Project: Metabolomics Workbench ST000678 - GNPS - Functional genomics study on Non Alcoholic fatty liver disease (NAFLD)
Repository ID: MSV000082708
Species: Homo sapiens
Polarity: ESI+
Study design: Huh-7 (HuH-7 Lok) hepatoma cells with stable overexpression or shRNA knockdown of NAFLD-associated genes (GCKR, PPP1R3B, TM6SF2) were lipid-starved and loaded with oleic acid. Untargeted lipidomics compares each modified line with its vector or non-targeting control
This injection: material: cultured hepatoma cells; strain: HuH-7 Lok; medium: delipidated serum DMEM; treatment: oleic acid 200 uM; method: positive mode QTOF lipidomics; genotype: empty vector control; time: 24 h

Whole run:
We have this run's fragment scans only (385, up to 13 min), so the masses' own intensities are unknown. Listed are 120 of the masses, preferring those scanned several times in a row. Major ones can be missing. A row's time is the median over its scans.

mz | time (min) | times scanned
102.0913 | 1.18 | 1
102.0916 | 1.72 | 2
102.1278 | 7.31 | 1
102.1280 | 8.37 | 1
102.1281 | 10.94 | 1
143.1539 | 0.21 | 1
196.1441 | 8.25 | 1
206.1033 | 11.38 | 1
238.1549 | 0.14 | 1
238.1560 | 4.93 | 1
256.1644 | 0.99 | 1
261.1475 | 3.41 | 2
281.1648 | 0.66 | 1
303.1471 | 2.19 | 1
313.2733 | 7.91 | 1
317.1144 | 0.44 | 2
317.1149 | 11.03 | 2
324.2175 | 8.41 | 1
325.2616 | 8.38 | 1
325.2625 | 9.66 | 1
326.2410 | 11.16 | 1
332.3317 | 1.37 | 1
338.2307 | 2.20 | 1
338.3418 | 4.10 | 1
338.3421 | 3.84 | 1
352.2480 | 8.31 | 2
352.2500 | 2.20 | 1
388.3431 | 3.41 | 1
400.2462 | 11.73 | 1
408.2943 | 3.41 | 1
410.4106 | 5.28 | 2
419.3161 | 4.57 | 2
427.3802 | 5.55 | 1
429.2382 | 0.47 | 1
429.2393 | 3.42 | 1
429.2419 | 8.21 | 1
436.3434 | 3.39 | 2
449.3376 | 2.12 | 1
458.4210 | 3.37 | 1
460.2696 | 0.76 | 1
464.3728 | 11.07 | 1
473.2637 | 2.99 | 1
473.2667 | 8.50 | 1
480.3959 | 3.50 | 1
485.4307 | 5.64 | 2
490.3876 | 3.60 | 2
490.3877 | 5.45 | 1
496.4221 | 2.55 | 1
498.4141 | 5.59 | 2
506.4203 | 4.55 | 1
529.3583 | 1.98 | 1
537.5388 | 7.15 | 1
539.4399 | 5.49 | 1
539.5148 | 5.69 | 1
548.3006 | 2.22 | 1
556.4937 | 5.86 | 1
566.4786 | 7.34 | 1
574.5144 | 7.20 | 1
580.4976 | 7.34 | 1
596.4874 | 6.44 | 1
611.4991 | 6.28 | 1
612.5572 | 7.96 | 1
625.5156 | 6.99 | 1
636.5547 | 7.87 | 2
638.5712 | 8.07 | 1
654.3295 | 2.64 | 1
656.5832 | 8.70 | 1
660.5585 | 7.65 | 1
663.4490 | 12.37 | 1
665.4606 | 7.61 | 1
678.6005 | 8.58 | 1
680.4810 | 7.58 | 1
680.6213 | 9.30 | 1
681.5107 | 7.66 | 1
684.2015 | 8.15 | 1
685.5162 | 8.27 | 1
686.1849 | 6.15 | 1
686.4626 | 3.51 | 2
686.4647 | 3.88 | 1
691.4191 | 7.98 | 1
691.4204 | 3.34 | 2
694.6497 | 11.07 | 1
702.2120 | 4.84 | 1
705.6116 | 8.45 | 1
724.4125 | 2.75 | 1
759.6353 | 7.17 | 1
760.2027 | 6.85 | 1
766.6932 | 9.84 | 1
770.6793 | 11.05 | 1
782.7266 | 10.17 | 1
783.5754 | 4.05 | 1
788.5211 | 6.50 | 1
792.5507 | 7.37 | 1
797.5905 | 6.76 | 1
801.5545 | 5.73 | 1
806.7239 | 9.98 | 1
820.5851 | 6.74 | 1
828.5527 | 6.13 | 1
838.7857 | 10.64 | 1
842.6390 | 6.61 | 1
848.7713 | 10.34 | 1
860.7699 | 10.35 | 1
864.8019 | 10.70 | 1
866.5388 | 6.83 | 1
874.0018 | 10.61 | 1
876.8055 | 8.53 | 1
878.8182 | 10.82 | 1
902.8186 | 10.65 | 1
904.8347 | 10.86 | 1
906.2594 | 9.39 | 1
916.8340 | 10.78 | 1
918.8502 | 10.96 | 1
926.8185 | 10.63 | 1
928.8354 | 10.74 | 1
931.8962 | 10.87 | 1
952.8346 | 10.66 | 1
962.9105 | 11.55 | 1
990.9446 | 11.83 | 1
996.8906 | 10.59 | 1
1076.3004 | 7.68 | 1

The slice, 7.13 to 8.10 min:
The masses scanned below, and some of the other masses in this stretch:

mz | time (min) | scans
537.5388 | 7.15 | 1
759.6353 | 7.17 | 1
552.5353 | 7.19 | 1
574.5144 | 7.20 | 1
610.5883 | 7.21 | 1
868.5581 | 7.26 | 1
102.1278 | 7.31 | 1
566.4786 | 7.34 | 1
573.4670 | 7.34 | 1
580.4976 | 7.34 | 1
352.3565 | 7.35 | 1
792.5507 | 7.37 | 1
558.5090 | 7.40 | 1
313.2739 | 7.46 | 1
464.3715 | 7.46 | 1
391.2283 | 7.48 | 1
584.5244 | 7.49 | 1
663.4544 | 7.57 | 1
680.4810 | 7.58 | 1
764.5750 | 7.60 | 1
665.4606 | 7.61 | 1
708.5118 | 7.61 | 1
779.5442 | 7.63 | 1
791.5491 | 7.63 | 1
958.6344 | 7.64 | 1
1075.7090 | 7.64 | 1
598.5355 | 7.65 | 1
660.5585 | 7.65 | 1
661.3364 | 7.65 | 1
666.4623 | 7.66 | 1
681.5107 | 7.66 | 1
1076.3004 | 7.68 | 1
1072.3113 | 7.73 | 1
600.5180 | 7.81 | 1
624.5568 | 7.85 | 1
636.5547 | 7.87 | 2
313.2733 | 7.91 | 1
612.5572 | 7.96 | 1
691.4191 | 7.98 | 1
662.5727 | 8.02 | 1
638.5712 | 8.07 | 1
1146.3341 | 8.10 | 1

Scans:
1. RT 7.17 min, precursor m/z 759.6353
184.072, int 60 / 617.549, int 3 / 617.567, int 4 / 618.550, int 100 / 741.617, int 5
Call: SM 38:1;O2, C43H87N2O6P, [M+H]+; sphingomyelin by its class-specific fragments. Only the total of carbons and double bonds is known.
Fragment ions:
184.072: C5H15NO4P+

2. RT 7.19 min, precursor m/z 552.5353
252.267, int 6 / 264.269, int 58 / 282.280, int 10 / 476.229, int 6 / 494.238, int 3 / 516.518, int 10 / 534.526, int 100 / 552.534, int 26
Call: [M+H]+ of Cer 18:1;O2/17:0, C35H69NO3 (rule-based lipid annotation). Double-bond positions are not determined.
Fragment ions:
252.267: C17H34N+
264.269: C18H34N+
552.534: precursor

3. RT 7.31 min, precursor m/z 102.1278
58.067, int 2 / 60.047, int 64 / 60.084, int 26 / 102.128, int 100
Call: Tentative composition C6H16N+.

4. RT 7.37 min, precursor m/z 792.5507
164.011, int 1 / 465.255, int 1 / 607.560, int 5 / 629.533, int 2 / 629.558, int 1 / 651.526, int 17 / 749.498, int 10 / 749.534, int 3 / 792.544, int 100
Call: Tentative composition C43H80NNaO8P+.

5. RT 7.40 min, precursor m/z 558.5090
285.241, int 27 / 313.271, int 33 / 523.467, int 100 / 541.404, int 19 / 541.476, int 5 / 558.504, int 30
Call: diacylglycerol; DG 14:0_16:0; C33H64O5; [M+NH4]+.
Fragment ions:
285.241: C17H33O3+
313.271: C19H37O3+
558.504: precursor

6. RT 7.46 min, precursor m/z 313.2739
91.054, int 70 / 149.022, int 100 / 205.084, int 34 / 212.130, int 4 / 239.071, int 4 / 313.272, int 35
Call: Ion formula C19H37O3+; adduct and structure open. This scan alone may not settle the call.

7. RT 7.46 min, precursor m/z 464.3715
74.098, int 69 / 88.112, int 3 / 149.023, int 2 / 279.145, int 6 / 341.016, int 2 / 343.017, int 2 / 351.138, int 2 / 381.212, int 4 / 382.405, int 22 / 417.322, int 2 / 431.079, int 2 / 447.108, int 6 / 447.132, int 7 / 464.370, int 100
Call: Tentative composition C28H50NO4+. This scan alone may not settle the call.

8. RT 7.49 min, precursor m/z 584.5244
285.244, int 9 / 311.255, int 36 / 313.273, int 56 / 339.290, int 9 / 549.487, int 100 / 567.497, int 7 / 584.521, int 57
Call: [M+NH4]+ of DG 16:0_16:1, C35H66O5 (rule-based lipid annotation).
Fragment ions:
311.255: C19H35O3+
313.273: C19H37O3+
549.487: C35H65O4+ loss of H2O + NH3
567.497: C35H67O5+ loss of NH3
584.521: precursor

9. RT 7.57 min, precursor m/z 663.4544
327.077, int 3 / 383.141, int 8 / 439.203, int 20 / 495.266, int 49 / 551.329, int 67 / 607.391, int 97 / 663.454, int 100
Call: Neutral formula C42H63O4P ([M+H]+); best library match Tris(2,4-di-tert-butylphenyl)phosphate, SMILES CC(C)(C)c1ccc(OP(=O)(Oc2ccc(C(C)(C)C)cc2C(C)(C)C)Oc2ccc(C(C)(C)C)cc2C(C)(C)C)c(C(C)(C)C)c1.
Fragment ions:
383.141: C22H24O4P+
439.203: C26H32O4P+
495.266: C30H40O4P+
551.329: C34H48O4P+
607.391: C38H56O4P+ loss of C4H8
663.454: precursor

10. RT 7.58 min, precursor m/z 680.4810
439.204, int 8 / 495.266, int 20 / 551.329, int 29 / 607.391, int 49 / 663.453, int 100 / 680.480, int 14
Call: Elutes with scan 9, and the two masses fit one molecule, C42H63O4P, as [M+H]+ there and [M+NH4]+ here. [M+NH4]+ of C42H63O4P; best candidate, uncertain: Tris(2,4-di-tert-butylphenyl)phosphate, CC(C)(C)c1ccc(OP(=O)(Oc2ccc(C(C)(C)C)cc2C(C)(C)C)Oc2ccc(C(C)(C)C)cc2C(C)(C)C)c(C(C)(C)C)c1. Confidence 0.59.
Ranked candidates for C42H63O4P [M+NH4]+:
Tris(2,4-di-tert-butylphenyl)phosphate, CC(C)(C)c1ccc(OP(=O)(Oc2ccc(C(C)(C)C)cc2C(C)(C)C)Oc2ccc(C(C)(C)C)cc2C(C)(C)C)c(C(C)(C)C)c1: 0.59
tris(3,5-ditert-butylphenyl) phosphate, CC(C)(C)c1cc(OP(=O)(Oc2cc(C(C)(C)C)cc(C(C)(C)C)c2)Oc2cc(C(C)(C)C)cc(C(C)(C)C)c2)cc(C(C)(C)C)c1: 0.04
other: 0.37
Fragment ions:
439.204: C26H32O4P+
495.266: C30H40O4P+
551.329: C34H48O4P+
607.391: C38H56O4P+ loss of C4H11N
663.453: C42H64O4P+ loss of NH3
680.480: precursor

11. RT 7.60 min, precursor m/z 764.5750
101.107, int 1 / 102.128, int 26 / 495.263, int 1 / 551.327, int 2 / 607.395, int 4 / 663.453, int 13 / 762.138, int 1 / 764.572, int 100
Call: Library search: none. No confident formula. Fragments with one fitting formula: 102.128 C6H16N+, 101.107 C5H13N2+.

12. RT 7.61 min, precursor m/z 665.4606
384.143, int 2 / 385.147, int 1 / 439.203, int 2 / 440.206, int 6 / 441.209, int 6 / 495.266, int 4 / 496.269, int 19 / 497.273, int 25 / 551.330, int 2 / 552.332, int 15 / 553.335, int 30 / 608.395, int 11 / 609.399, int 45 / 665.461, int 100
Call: Tentative composition C42H64O4P+. The selected precursor is its M+2 isotope peak.

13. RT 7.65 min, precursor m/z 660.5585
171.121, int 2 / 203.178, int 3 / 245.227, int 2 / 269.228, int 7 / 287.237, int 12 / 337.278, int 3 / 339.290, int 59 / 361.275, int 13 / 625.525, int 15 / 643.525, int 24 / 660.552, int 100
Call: Ion formula C41H74NO5+; adduct and structure open. This scan alone may not settle the call. Confidence 0.93.
Fragment ions:
339.290: C24H37N+•
361.275: C26H35N+•
643.525: C41H71O5+ loss of NH3
660.552: precursor

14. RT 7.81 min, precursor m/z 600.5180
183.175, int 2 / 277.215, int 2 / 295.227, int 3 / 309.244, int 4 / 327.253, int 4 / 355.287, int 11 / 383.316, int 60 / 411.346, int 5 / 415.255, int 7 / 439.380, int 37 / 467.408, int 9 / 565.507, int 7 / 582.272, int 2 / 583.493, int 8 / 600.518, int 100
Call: [M+NH4]+ of TG 32:0, C35H66O6 (rule-based lipid annotation).
Fragment ions:
327.253: C19H35O4+
383.316: C23H43O4+
411.346: C25H47O4+
467.408: C29H55O4+
583.493: C35H67O6+ loss of NH3
600.518: precursor

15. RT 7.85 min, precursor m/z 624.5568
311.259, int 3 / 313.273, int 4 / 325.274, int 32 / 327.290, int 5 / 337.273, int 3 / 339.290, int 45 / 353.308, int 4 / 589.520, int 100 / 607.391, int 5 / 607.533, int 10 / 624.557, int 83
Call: Level 3: DG 17:1_18:1 | C38H70O5 | [M+NH4]+. Chain lengths come from the fragments; sn-positions and double-bond positions are open.
Fragment ions:
325.274: C20H37O3+
339.290: C21H39O3+
589.520: C38H69O4+ loss of H2O + NH3
624.557: precursor

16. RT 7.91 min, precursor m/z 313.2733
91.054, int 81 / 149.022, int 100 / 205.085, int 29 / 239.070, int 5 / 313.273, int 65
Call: Tentative composition C19H37O3+. This scan alone may not settle the call.

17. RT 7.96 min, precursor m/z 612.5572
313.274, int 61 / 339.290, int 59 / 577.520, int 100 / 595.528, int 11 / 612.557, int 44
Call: Fragments are those of a diacylglycerol. Mass fits DG 16:0_18:1, C37H70O5, as [M+NH4]+.
Fragment ions:
313.274: C19H37O3+
339.290: C21H39O3+
577.520: C37H69O4+ loss of H2O + NH3
595.528: C37H71O5+ loss of NH3
612.557: precursor

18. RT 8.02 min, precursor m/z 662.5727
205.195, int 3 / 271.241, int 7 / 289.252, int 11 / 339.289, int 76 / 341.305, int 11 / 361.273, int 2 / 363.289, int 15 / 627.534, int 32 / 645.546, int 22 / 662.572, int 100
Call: Lipid: DG 18:1_20:3 (C41H72O5, [M+NH4]+). Double-bond positions are not determined.
Fragment ions:
205.195: C15H25+
271.241: C20H31+
289.252: C20H33O+
339.289: C21H39O3+
341.305: C21H41O3+
363.289: C23H39O3+
627.534: C41H71O4+ loss of H2O + NH3
662.572: precursor

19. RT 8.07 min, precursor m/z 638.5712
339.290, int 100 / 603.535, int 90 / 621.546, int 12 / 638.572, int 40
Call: Ion formula C39H76NO5+; adduct and structure open. Confidence 1.00.
Fragment ions:
339.290: C24H37N+•
603.535: C39H71O4+ loss of H2O + NH3
638.572: precursor

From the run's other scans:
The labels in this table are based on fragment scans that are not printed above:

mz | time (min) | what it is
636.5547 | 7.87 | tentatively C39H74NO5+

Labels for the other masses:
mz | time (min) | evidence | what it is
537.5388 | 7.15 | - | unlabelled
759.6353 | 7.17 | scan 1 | SM 38:1;O2, C43H87N2O6P [M+H]+
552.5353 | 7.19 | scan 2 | Cer 18:1;O2/17:0, C35H69NO3 [M+H]+
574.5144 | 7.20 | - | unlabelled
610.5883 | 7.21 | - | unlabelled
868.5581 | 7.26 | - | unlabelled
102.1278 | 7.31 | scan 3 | tentatively C6H16N+
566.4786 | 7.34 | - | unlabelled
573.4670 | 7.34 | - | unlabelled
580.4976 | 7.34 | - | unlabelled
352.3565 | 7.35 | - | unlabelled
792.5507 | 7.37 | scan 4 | tentatively C43H80NNaO8P+
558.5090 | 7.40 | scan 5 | DG 14:0_16:0, C33H64O5 [M+NH4]+
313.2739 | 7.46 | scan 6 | probably C19H37O3+
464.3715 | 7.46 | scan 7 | tentatively C28H50NO4+
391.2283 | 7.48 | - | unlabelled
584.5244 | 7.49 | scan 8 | DG 16:0_16:1, C35H66O5 [M+NH4]+
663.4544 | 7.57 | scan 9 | putatively Tris(2,4-di-tert-butylphenyl)phosphate, C42H63O4P [M+H]+, usually a lab contaminant
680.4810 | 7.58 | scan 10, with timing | probably [M+NH4]+ of the molecule that gives 663.4544 (putatively Tris(2,4-di-tert-butylphenyl)phosphate), usually a lab contaminant
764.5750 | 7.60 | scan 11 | unlabelled
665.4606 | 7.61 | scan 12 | perhaps an isotope peak of C42H64O4P+
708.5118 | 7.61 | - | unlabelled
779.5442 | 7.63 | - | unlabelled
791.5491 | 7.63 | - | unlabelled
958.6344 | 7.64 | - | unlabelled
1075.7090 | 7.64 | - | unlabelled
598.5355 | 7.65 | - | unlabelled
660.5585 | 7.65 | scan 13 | probably C41H74NO5+
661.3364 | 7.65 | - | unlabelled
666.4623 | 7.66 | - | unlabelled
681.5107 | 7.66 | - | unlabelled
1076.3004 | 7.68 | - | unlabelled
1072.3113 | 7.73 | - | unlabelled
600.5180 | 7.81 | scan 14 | TG 32:0, C35H66O6 [M+NH4]+
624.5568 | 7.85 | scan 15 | DG 17:1_18:1, C38H70O5 [M+NH4]+
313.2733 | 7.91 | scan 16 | tentatively C19H37O3+
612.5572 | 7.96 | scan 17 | DG 16:0_18:1, C37H70O5 [M+NH4]+
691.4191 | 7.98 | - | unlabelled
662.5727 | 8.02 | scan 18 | DG 18:1_20:3, C41H72O5 [M+NH4]+
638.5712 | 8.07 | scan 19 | C39H76NO5+
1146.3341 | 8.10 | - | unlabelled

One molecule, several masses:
- At 7.57 min, 2 masses probably come from one molecule, putatively Tris(2,4-di-tert-butylphenyl)phosphate (C42H63O4P), usually a lab contaminant: 663.4544 [M+H]+ and 680.4810 [M+NH4]+.